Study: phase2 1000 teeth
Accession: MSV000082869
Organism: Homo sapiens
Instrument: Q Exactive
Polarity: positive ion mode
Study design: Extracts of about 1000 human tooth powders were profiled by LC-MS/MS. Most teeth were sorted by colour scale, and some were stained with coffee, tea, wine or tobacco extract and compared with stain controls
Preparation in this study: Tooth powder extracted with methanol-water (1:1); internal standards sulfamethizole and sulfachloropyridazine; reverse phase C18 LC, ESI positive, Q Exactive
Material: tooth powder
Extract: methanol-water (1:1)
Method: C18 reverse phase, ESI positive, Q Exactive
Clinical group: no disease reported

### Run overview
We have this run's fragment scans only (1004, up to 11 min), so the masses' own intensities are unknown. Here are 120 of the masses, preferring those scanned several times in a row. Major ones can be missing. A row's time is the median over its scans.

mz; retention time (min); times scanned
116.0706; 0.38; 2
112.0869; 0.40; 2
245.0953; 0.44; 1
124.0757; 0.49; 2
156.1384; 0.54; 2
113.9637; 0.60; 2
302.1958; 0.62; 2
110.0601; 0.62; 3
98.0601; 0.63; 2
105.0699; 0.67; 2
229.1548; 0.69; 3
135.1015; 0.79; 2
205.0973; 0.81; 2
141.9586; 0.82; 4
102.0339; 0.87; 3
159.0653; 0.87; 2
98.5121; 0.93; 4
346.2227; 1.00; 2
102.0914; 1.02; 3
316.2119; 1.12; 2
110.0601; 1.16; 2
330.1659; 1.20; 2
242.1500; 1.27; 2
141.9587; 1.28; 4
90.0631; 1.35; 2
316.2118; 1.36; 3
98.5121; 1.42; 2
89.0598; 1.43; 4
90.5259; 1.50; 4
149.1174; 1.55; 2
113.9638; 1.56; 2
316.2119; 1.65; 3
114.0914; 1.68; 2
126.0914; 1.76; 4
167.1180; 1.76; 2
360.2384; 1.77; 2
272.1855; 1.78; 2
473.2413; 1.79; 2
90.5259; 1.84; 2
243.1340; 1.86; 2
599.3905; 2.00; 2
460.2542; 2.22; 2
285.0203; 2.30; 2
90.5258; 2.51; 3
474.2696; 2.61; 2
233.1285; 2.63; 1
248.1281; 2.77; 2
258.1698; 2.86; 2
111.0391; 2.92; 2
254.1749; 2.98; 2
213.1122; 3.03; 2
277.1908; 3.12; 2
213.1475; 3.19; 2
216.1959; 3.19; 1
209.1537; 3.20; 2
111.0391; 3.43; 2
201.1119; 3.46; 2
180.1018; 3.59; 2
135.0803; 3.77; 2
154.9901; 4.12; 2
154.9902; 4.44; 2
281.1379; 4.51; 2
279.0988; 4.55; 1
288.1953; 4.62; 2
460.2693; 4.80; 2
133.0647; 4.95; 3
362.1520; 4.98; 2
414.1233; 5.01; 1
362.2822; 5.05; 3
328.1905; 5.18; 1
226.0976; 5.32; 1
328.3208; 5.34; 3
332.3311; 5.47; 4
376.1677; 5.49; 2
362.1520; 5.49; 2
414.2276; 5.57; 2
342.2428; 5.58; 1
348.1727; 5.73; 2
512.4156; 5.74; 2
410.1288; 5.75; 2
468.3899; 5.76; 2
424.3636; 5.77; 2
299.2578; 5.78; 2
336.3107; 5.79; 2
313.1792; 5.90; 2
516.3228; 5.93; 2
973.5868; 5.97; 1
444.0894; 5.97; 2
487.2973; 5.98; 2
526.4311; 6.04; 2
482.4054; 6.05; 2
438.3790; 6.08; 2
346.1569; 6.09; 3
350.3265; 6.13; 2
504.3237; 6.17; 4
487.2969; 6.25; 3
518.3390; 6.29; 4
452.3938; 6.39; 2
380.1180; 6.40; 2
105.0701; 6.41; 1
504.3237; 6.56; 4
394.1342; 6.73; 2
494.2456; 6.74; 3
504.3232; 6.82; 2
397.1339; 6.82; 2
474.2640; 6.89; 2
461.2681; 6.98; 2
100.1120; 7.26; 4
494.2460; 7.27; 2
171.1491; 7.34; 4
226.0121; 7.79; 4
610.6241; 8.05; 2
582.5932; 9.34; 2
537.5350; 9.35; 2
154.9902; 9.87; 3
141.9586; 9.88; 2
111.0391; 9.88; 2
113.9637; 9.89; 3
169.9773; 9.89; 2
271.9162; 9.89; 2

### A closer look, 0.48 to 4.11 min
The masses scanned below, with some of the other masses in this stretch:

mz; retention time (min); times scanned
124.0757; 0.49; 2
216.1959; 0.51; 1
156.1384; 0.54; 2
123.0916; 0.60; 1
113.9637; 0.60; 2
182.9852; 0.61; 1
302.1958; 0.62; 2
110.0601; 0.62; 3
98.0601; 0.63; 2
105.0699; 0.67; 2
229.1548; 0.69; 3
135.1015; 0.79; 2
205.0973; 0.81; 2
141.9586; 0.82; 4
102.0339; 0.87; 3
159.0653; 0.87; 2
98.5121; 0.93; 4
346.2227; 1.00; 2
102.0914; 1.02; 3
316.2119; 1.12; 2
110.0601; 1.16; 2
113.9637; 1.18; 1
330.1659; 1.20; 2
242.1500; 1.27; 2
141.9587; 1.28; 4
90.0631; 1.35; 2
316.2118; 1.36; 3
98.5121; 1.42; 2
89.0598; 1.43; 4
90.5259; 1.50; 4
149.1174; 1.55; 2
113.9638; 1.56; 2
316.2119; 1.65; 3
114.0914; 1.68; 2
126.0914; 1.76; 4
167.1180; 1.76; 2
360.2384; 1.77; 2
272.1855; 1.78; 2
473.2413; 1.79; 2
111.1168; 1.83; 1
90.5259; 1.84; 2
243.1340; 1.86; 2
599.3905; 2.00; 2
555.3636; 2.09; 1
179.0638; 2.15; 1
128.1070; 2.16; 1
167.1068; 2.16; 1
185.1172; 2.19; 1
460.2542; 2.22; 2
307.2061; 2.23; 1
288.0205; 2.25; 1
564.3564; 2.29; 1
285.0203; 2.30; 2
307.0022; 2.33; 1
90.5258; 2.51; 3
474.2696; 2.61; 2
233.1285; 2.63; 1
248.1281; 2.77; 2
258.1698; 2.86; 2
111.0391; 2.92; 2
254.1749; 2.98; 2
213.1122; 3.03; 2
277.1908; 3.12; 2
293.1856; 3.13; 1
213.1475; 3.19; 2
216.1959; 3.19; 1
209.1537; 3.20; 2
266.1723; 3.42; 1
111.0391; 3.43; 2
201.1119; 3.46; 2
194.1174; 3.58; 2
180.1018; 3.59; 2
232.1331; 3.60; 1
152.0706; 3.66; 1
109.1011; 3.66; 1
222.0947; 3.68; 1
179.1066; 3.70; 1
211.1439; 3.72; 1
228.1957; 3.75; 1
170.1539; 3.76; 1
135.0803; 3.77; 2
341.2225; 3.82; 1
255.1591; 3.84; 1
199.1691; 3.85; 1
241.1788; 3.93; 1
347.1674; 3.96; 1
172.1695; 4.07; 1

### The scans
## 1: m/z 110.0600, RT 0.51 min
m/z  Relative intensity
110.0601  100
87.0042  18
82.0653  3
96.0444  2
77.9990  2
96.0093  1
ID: Ion formula probably C6H8NO+.

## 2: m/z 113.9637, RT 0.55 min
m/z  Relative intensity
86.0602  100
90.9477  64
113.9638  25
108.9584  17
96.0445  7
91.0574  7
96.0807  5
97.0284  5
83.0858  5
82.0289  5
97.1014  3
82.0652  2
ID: No confident formula. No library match.

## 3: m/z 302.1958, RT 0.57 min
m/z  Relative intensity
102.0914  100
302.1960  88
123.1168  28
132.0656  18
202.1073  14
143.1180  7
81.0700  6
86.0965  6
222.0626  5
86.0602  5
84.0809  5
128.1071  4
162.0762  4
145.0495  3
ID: [M+H]+ of C15H27NO5; best candidate, uncertain: CC1(C)CC(OC(=O)CCC(=O)O)CC(C)(C)N1CCO. Estimated probability 0.56.
Fragment ions: 81.0700 C6H9+ | 84.0809 C5H10N+ | 86.0602 C4H8NO+ | 86.0965 C5H12N+ | 102.0914 C5H12NO+ | 123.1168 C9H15+ (loss of C6H13NO5) | 132.0656 C5H10NO3+ (loss of C10H18O2) | 202.1073 C9H16NO4+ (loss of C6H12O) | 302.1960 C15H28NO5+ precursor
Chance of each structure for C15H27NO5 [M+H]+: 0.56 CC1(C)CC(OC(=O)CCC(=O)O)CC(C)(C)N1CCO | 0.07 CC1(C)CC(O)CC(C)(C)N1CCOC(=O)CCC(=O)O | 0.03 CCON1C(C)(C)CC(OC(=O)CCC(=O)O)CC1(C)C | 0.34 other

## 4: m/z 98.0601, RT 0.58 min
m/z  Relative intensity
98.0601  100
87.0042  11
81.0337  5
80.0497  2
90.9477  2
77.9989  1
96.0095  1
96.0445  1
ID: Likely formula C5H7NO ([M+H]+, ion C5H8NO+).

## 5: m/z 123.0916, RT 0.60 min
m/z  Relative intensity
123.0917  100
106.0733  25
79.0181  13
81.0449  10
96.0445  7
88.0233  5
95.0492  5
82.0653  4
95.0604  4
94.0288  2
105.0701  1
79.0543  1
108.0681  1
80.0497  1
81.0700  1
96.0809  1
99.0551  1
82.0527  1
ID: Ion formula probably C7H11N2+.

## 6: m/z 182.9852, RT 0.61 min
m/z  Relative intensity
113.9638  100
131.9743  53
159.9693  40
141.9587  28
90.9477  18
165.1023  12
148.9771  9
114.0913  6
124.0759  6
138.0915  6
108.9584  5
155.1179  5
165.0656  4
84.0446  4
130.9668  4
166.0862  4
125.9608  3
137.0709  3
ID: Reads as iron adduct ion (FeC5H7N2O2+). Estimated probability 0.91.

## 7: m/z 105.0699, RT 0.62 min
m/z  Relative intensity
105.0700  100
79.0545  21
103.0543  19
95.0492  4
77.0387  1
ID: The ion is C8H9+. Possibly formed in the source.

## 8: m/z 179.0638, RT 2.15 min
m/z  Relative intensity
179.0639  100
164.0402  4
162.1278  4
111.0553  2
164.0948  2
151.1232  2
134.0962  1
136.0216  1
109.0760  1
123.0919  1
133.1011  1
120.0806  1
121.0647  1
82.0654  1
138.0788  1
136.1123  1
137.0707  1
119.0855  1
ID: [M+H]+ of C9H10N2S; best candidate, uncertain: N,N-dimethyl-1,3-benzothiazol-2-amine, CN(C)c1nc2ccccc2s1.

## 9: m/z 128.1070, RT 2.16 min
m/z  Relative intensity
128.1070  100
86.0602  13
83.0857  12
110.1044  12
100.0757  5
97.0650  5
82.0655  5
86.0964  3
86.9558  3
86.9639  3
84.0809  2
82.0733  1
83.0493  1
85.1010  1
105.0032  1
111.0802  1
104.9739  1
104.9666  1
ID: Likely formula C7H13NO ([M+H]+, ion C7H14NO+). Estimated probability 0.75.
Fragment ions: 82.0655 C5H8N+ (loss of C2H6O) | 83.0493 C5H7O+ (loss of C2H7N) | 83.0857 C6H11+ (loss of CH3NO) | 84.0809 C5H10N+ (loss of C2H4O) | 85.1010 C6H13+ (loss of HNCO) | 86.0602 C4H8NO+ (loss of C3H6) | 86.0964 C5H12N+ (loss of C2H2O) | 97.0650 C6H9O+ (loss of CH5N) | 100.0757 C5H10NO+ (loss of C2H4) | 111.0802 C7H11O+ (loss of NH3) | 128.1070 C7H14NO+ precursor

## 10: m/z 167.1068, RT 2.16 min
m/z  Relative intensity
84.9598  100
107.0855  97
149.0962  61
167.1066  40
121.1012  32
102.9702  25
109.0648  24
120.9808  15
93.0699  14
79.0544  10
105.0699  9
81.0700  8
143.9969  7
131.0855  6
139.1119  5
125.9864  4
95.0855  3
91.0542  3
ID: The ion is C10H15O2+. Possibly formed in the source. Estimated probability 1.00.
Fragment ions: 79.0544 C6H7+ (loss of C4H8O2) | 81.0700 C6H9+ (loss of C4H6O2) | 93.0699 C7H9+ (loss of C3H6O2) | 105.0699 C8H9+ (loss of C2H6O2) | 107.0855 C8H11+ (loss of C2H4O2) | 109.0648 C7H9O+ (loss of C3H6O) | 121.1012 C9H13+ (loss of CH2O2) | 131.0855 C10H11+ (loss of 2 H2O) | 139.1119 C9H15O+ (loss of CO) | 149.0962 C10H13O+ (loss of H2O) | 167.1066 C10H15O2+ precursor

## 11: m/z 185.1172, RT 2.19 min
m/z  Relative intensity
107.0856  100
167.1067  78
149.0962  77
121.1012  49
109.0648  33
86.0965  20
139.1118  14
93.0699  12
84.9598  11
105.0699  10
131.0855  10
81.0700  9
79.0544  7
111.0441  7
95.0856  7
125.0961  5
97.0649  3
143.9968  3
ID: Neutral losses: H2O to 167.1067, 2 H2O to 149.0962, CH2O2 to 139.1118, CH2O2 + H2O to 121.1012. By mass alone: 139.1118 C9H15O+, 125.0961 C8H13O+, 121.1012 C9H13+, 111.0441 C6H7O2+, 109.0648 C7H9O+, 107.0856 C8H11+, 95.0856 C7H11+, 93.0699 C7H9+, 81.0700 C6H9+, 79.0544 C6H7+. No confident formula. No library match.

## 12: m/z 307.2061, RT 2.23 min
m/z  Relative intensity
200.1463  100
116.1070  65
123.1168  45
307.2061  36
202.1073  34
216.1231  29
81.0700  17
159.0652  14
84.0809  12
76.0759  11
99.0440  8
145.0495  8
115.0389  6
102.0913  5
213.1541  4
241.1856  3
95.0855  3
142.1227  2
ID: By mass alone: 123.1168 C9H15+, 116.1070 C6H14NO+, 102.0913 C5H12NO+, 99.0440 C5H7O2+, 84.0809 C5H10N+, 81.0700 C6H9+, 76.0759 C3H10NO+. No confident formula. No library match.

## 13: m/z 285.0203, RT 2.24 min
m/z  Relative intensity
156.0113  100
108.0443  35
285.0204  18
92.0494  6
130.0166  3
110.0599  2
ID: Putatively Sulfachloropyridazine (C10H9ClN4O2S, [M+H]+): c1cc(Cl)nnc1NS(=O)(=O)c1ccc(N)cc1.
Fragment ions: 92.0494 C6H6N+ (loss of C4H4ClN3O2S) | 108.0443 C6H6NO+ (loss of C4H4ClN3OS) | 110.0599 C6H8NO+ (loss of C4H2ClN3OS) | 130.0166 C4H5ClN3+ (loss of C6H5NO2S) | 156.0113 C6H6NO2S+ (loss of C4H4ClN3) | 285.0204 C10H10ClN4O2S+ precursor

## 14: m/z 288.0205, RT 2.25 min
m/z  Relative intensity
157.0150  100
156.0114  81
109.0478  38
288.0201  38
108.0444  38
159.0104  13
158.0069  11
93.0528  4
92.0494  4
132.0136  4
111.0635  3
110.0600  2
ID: [M+H]+ of C10H10ClN3O3S, probably Cc1onc(NS(=O)(=O)c2ccc(N)cc2)c1Cl. Estimated probability 0.73.
Fragment ions: 92.0494 C6H6N+ (loss of C4H5ClN2O3S) | 108.0444 C6H6NO+ (loss of C4H5ClN2O2S) | 156.0114 C6H6NO2S+ (loss of C4H5ClN2O) | 159.0104 C6H7O3S+ (loss of C4H4ClN3) | 288.0201 C10H11ClN3O3S+ precursor
Chance of each structure for C10H10ClN3O3S [M+H]+: 0.73 Cc1onc(NS(=O)(=O)c2ccc(N)cc2)c1Cl | 0.27 other

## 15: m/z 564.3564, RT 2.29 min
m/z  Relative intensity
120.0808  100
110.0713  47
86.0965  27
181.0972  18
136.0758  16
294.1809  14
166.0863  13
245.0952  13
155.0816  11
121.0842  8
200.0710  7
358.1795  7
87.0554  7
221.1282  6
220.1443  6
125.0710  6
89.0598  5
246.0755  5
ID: Ion formula probably C24H54NO13+. A better scan would help confirm this. Estimated probability 0.74.
Fragment ions: 89.0598 C4H9O2+ | 166.0863 C9H12NO2+ | 200.0710 C12H10NO2+ | 246.0755 C13H12NO4+

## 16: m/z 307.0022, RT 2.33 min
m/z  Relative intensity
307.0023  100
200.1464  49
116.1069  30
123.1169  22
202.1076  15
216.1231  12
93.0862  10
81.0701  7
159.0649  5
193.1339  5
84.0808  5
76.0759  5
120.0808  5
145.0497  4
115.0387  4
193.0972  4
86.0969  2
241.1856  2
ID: Appears at about the same time as scan 13, and together they fit one molecule, C10H9ClN4O2S, as [M+H]+ there and [M+Na]+ here. So this ion is probably C10H9ClN4NaO2S+.

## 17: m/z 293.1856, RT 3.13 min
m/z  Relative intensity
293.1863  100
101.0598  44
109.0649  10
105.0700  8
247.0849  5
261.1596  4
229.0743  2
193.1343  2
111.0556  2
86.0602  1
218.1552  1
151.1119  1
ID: Ion formula probably C16H25N2O3+. Estimated probability 0.67.
Fragment ions: 101.0598 C5H9O2+ (loss of C11H16N2O) | 105.0700 C8H9+ (loss of C8H16N2O3) | 109.0649 C7H9O+ (loss of C9H16N2O2) | 193.1343 C11H17N2O+ (loss of C5H8O2) | 261.1596 C15H21N2O2+ (loss of CH4O) | 293.1863 C16H25N2O3+ precursor

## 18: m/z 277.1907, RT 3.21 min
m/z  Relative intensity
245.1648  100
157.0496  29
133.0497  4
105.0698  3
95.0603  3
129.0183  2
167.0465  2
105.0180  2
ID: Ion formula probably C16H25N2O2+. Estimated probability 0.80.
Fragment ions: 245.1648 C15H21N2O+ (loss of CH4O)

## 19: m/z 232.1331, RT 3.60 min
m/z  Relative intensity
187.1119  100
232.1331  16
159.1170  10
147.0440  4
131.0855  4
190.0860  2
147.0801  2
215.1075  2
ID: The ion is C14H18NO2+. Estimated probability 1.00.
Fragment ions: 147.0440 C9H7O2+ (loss of C5H11N) | 159.1170 C12H15+ (loss of C2H3NO2) | 187.1119 C13H15O+ (loss of CH3NO) | 232.1331 C14H18NO2+ precursor

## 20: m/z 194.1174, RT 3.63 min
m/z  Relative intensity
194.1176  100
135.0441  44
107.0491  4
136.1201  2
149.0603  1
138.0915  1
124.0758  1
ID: The ion is C11H16NO2+. Estimated probability 0.99.
Fragment ions: 107.0491 C7H7O+ (loss of C4H9NO) | 135.0441 C8H7O2+ (loss of C3H9N) | 194.1176 C11H16NO2+ precursor

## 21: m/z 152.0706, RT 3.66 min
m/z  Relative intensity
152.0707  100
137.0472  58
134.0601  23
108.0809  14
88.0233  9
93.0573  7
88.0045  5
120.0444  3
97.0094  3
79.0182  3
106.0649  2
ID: The ion is C8H10NO2+. Estimated probability 1.00. Class: Benzene and substituted derivatives. Possibly formed in the source.
Fragment ions: 79.0182 C5H3O+ (loss of C3H7NO) | 93.0573 C6H7N+• | 108.0809 C7H10N+ (loss of CO2) | 120.0444 C7H6NO+ (loss of CH4O) | 134.0601 C8H8NO+ (loss of H2O) | 137.0472 C7H7NO2+• | 152.0707 C8H10NO2+ precursor

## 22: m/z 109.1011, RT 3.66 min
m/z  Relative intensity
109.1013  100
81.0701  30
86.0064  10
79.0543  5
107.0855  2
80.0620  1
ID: The ion is C8H13+. Estimated probability 1.00.
Fragment ions: 79.0543 C6H7+ (loss of C2H6) | 81.0701 C6H9+ (loss of C2H4) | 109.1013 C8H13+ precursor
Chance of each structure for C8H14O [M+H-H2O]+: 0.07 bicyclo[4.2.0]octan-1-ol, OC12CCCCC1CC2 | 0.03 1-prop-1-enylcyclopentan-1-ol, CC=CC1(O)CCCC1 | 0.90 other

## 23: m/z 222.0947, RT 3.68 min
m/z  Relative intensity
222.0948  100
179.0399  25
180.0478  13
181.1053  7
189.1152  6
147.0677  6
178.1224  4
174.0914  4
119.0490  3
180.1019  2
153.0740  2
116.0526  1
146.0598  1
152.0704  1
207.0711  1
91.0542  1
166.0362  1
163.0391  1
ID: Likely formula C12H15NOS ([M+H]+, ion C12H16NOS+). Estimated probability 0.76.
Fragment ions: 119.0490 C8H7O+ (loss of C4H9NS) | 147.0677 C9H9NO+• | 153.0740 C9H13S+ (loss of C3H3NO) | 174.0914 C11H12NO+ (loss of CH4S) | 178.1224 C11H16NO+ (loss of CS) | 179.0399 C9H9NOS+• | 180.0478 C9H10NOS+ (loss of C3H6) | 189.1152 C12H15NO+• | 222.0948 C12H16NOS+ precursor
Chance of each structure for C12H15NOS [M+H]+: 0.11 1-isothiocyanato-4-methoxy-2-methyl-5-propan-2-ylbenzene, COc1cc(C)c(N=C=S)cc1C(C)C | 0.89 other

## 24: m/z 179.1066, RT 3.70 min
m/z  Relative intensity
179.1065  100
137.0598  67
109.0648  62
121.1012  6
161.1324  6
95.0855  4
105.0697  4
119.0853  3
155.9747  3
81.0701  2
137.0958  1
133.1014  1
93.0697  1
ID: The ion is C11H15O2+. Estimated probability 1.00.
Fragment ions: 95.0855 C7H11+ (loss of C4H4O2) | 105.0697 C8H9+ (loss of C3H6O2) | 109.0648 C7H9O+ (loss of C4H6O) | 119.0853 C9H11+ (loss of C2H4O2) | 121.1012 C9H13+ (loss of C2H2O2) | 137.0598 C8H9O2+ (loss of C3H6) | 179.1065 C11H15O2+ precursor

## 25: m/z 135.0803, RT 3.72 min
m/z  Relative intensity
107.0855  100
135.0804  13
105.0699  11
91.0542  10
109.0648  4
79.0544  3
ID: The ion is C9H11O+. Estimated probability 1.00.
Fragment ions: 91.0542 C7H7+ (loss of C2H4O) | 105.0699 C8H9+ (loss of CH2O) | 107.0855 C8H11+ (loss of CO) | 109.0648 C7H9O+ (loss of C2H2) | 135.0804 C9H11O+ precursor

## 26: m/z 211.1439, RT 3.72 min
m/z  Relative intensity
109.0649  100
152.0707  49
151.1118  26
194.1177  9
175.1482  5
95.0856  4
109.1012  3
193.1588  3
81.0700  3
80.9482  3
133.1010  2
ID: The ion is C11H19N2O2+. Estimated probability 1.00.
Fragment ions: 95.0856 C7H11+ (loss of C4H8N2O2) | 109.0649 C7H9O+ (loss of C4H10N2O) | 151.1118 C10H15O+ (loss of CH4N2O) | 152.0707 C8H10NO2+ (loss of C3H9N) | 194.1177 C11H16NO2+ (loss of NH3)

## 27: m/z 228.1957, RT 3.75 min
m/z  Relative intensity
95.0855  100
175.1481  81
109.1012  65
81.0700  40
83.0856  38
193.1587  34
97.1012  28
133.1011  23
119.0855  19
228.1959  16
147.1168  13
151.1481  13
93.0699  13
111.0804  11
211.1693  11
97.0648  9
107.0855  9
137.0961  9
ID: The ion is C13H26NO2+. Estimated probability 1.00.
Fragment ions: 81.0700 C6H9+ (loss of C7H17NO2) | 83.0856 C6H11+ (loss of C7H15NO2) | 93.0699 C7H9+ | 95.0855 C7H11+ (loss of C6H15NO2) | 97.0648 C6H9O+ (loss of C7H17NO) | 97.1012 C7H13+ (loss of C6H13NO2) | 107.0855 C8H11+ | 109.1012 C8H13+ (loss of C5H13NO2) | 111.0804 C7H11O+ (loss of C6H15NO) | 119.0855 C9H11+ | 133.1011 C10H13+ | 147.1168 C11H15+ | 151.1481 C11H19+ (loss of C2H7NO2) | 175.1481 C13H19+ (loss of 2 H2O + NH3) | 193.1587 C13H21O+ (loss of H2O + NH3) | 211.1693 C13H23O2+ (loss of NH3) | 228.1959 C13H26NO2+ precursor

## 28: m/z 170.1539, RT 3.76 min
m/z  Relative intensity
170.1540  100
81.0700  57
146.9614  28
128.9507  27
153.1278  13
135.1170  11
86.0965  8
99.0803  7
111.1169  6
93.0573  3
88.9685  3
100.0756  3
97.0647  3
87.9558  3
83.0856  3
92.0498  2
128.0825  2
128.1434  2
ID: The ion is C10H20NO+. Estimated probability 0.99.
Fragment ions: 81.0700 C6H9+ (loss of C4H11NO) | 83.0856 C6H11+ (loss of C4H9NO) | 86.0965 C5H12N+ (loss of C5H8O) | 97.0647 C6H9O+ (loss of C4H11N) | 99.0803 C6H11O+ (loss of C4H9N) | 100.0756 C5H10NO+ (loss of C5H10) | 111.1169 C8H15+ (loss of C2H5NO) | 135.1170 C10H15+ (loss of H2O + NH3) | 153.1278 C10H17O+ (loss of NH3) | 170.1540 C10H20NO+ precursor

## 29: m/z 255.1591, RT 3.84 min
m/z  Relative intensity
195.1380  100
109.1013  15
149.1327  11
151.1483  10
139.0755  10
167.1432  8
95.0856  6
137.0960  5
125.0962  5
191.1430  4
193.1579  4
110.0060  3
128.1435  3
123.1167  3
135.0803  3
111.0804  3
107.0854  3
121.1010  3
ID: The ion is C14H23O4+. Estimated probability 0.99.
Fragment ions: 95.0856 C7H11+ (loss of C7H12O4) | 109.1013 C8H13+ (loss of C6H10O4) | 125.0962 C8H13O+ (loss of C6H10O3) | 137.0960 C9H13O+ (loss of C5H10O3) | 139.0755 C8H11O2+ (loss of C6H12O2) | 149.1327 C11H17+ (loss of C3H6O4) | 151.1483 C11H19+ (loss of C3H4O4) | 167.1432 C11H19O+ (loss of C3H4O3) | 191.1430 C13H19O+ (loss of CH2O2 + H2O) | 195.1380 C12H19O2+ (loss of C2H4O2)

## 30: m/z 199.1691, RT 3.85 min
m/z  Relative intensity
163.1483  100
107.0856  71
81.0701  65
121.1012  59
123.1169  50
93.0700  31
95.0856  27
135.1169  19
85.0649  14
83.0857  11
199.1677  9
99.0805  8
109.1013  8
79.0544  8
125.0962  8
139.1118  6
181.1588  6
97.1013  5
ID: Likely formula C12H22O2 ([M+H]+, ion C12H23O2+). Estimated probability 0.83.
Fragment ions: 79.0544 C6H7+ | 81.0701 C6H9+ (loss of C6H14O2) | 83.0857 C6H11+ (loss of C6H12O2) | 85.0649 C5H9O+ (loss of C7H14O) | 93.0700 C7H9+ | 95.0856 C7H11+ (loss of C5H12O2) | 97.1013 C7H13+ (loss of C5H10O2) | 99.0805 C6H11O+ (loss of C6H12O) | 107.0856 C8H11+ | 109.1013 C8H13+ (loss of C4H10O2) | 121.1012 C9H13+ | 123.1169 C9H15+ (loss of C3H8O2) | 125.0962 C8H13O+ (loss of C4H10O) | 135.1169 C10H15+ | 139.1118 C9H15O+ (loss of C3H8O) | 163.1483 C12H19+ (loss of 2 H2O) | 181.1588 C12H21O+ (loss of H2O) | 199.1677 C12H23O2+ precursor

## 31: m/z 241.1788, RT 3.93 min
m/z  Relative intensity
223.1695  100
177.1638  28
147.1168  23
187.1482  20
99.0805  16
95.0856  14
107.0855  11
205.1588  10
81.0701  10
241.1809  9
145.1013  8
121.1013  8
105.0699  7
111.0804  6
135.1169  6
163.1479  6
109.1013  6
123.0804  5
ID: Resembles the [M+H]+ spectrum of FA 18:2;O (m/z 297.2424); the precursor differs by -C4H8. (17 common, 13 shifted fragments) Ion C14H25O3+, neutral C14H24O3. Most simply C4H8 fewer (shorter chain), position undetermined. The link is tentative.
Fragment ions: 81.0701 C6H9+ (loss of C8H16O3) | 95.0856 C7H11+ (loss of C7H14O3) | 99.0805 C6H11O+ (loss of C8H14O2) | 105.0699 C8H9+ | 107.0855 C8H11+ (loss of C6H14O3) | 109.1013 C8H13+ (loss of C6H12O3) | 111.0804 C7H11O+ (loss of C7H14O2) | 121.1013 C9H13+ (loss of C5H12O3) | 123.0804 C8H11O+ (loss of C6H14O2) | 135.1169 C10H15+ (loss of C4H10O3) | 145.1013 C11H13+ | 147.1168 C11H15+ | 163.1479 C12H19+ (loss of C2H6O3) | 177.1638 C13H21+ (loss of CH2O2 + H2O) | 187.1482 C14H19+ (loss of 3 H2O) | 205.1588 C14H21O+ (loss of 2 H2O) | 223.1695 C14H23O2+ (loss of H2O) | 241.1809 C14H25O3+ precursor

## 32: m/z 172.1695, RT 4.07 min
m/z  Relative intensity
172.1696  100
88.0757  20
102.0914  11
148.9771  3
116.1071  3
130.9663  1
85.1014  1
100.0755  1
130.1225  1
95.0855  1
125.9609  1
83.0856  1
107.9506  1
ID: Likely formula C10H21NO ([M+H]+, ion C10H22NO+). Estimated probability 0.99.
Fragment ions: 85.1014 C6H13+ (loss of C4H9NO) | 88.0757 C4H10NO+ (loss of C6H12) | 100.0755 C5H10NO+ (loss of C5H12) | 102.0914 C5H12NO+ (loss of C5H10) | 116.1071 C6H14NO+ (loss of C4H8) | 172.1696 C10H22NO+ precursor
Chance of each structure for C10H21NO [M+H]+: 0.12 Decanamide, CCCCCCCCCC(N)=O | 0.07 N,N-Dimethyloctanamide, CCCCCCCC(=O)N(C)C | 0.81 other

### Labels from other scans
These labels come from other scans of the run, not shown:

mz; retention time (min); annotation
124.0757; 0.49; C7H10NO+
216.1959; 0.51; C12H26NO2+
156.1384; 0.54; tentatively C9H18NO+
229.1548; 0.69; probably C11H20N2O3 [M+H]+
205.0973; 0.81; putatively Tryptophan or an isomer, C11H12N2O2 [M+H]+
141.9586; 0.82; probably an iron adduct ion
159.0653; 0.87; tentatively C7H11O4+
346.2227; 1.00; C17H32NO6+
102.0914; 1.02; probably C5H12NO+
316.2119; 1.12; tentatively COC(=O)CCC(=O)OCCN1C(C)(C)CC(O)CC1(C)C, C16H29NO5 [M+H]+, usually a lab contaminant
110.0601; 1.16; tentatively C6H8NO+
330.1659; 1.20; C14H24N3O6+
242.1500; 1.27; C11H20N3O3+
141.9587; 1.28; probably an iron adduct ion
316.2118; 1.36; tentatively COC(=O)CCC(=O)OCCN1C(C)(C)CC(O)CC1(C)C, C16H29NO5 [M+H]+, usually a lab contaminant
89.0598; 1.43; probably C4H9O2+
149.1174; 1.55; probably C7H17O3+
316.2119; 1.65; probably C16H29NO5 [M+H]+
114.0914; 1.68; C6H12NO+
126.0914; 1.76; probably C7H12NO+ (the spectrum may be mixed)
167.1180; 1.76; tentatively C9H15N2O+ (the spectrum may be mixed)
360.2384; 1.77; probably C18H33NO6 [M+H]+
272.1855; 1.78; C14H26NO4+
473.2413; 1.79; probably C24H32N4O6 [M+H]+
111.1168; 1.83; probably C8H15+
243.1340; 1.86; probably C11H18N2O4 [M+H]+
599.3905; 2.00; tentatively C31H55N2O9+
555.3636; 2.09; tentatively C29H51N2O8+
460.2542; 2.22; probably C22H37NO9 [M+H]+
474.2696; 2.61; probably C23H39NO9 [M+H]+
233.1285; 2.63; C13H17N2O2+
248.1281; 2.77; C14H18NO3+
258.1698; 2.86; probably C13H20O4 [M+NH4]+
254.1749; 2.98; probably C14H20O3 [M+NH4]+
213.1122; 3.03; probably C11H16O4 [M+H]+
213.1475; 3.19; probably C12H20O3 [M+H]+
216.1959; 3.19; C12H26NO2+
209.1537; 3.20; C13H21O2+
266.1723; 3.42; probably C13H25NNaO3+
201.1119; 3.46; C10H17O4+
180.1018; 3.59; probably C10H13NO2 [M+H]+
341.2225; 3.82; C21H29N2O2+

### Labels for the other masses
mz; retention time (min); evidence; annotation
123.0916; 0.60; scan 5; tentatively C7H11N2+
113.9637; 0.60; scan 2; no label
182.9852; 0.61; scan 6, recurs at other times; probably an iron adduct ion (perhaps background, or a peak's tail)
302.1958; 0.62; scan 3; tentatively CC1(C)CC(OC(=O)CCC(=O)O)CC(C)(C)N1CCO, C15H27NO5 [M+H]+, usually a lab contaminant
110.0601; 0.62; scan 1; tentatively C6H8NO+
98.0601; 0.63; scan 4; probably C5H7NO [M+H]+
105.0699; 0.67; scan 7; probably C8H9+
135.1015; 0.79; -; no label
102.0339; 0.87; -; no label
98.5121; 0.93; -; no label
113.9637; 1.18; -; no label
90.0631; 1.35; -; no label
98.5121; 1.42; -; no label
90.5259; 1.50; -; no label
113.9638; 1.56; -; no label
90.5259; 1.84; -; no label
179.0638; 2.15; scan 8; tentatively N,N-dimethyl-1,3-benzothiazol-2-amine, C9H10N2S [M+H]+, usually a lab contaminant
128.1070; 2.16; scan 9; probably C7H13NO [M+H]+
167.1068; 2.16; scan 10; C10H15O2+
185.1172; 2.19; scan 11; no label
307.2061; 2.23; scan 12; no label
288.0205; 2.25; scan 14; likely Cc1onc(NS(=O)(=O)c2ccc(N)cc2)c1Cl, C10H10ClN3O3S [M+H]+, often an added standard
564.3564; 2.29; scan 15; tentatively C24H54NO13+
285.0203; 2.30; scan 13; putatively Sulfachloropyridazine, C10H9ClN4O2S [M+H]+, often an added standard
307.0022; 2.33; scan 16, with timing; probably [M+Na]+ of the molecule that gives 285.0203 (putatively Sulfachloropyridazine), often an added standard
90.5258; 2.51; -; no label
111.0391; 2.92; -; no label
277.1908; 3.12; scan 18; tentatively C16H25N2O2+
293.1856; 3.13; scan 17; tentatively C16H25N2O3+
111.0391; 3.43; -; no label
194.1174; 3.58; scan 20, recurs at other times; C11H16NO2+ (perhaps background, or a peak's tail)
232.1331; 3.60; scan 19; C14H18NO2+
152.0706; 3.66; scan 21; C8H10NO2+
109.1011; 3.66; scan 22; C8H13+
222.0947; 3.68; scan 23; probably C12H15NOS [M+H]+
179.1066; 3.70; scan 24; C11H15O2+
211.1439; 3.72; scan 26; C11H19N2O2+
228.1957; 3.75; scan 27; C13H26NO2+
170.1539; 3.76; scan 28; C10H20NO+
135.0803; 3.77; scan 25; C9H11O+
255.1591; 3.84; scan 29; C14H23O4+
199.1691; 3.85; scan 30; probably C12H22O2 [M+H]+
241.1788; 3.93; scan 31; probably C14H24O3 [M+H]+
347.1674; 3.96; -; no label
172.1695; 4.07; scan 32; probably C10H21NO [M+H]+

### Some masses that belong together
- At 2.30 min, 2 masses probably come from one molecule, putatively Sulfachloropyridazine (C10H9ClN4O2S), often an added standard: 285.0203 [M+H]+ and 307.0022 [M+Na]+.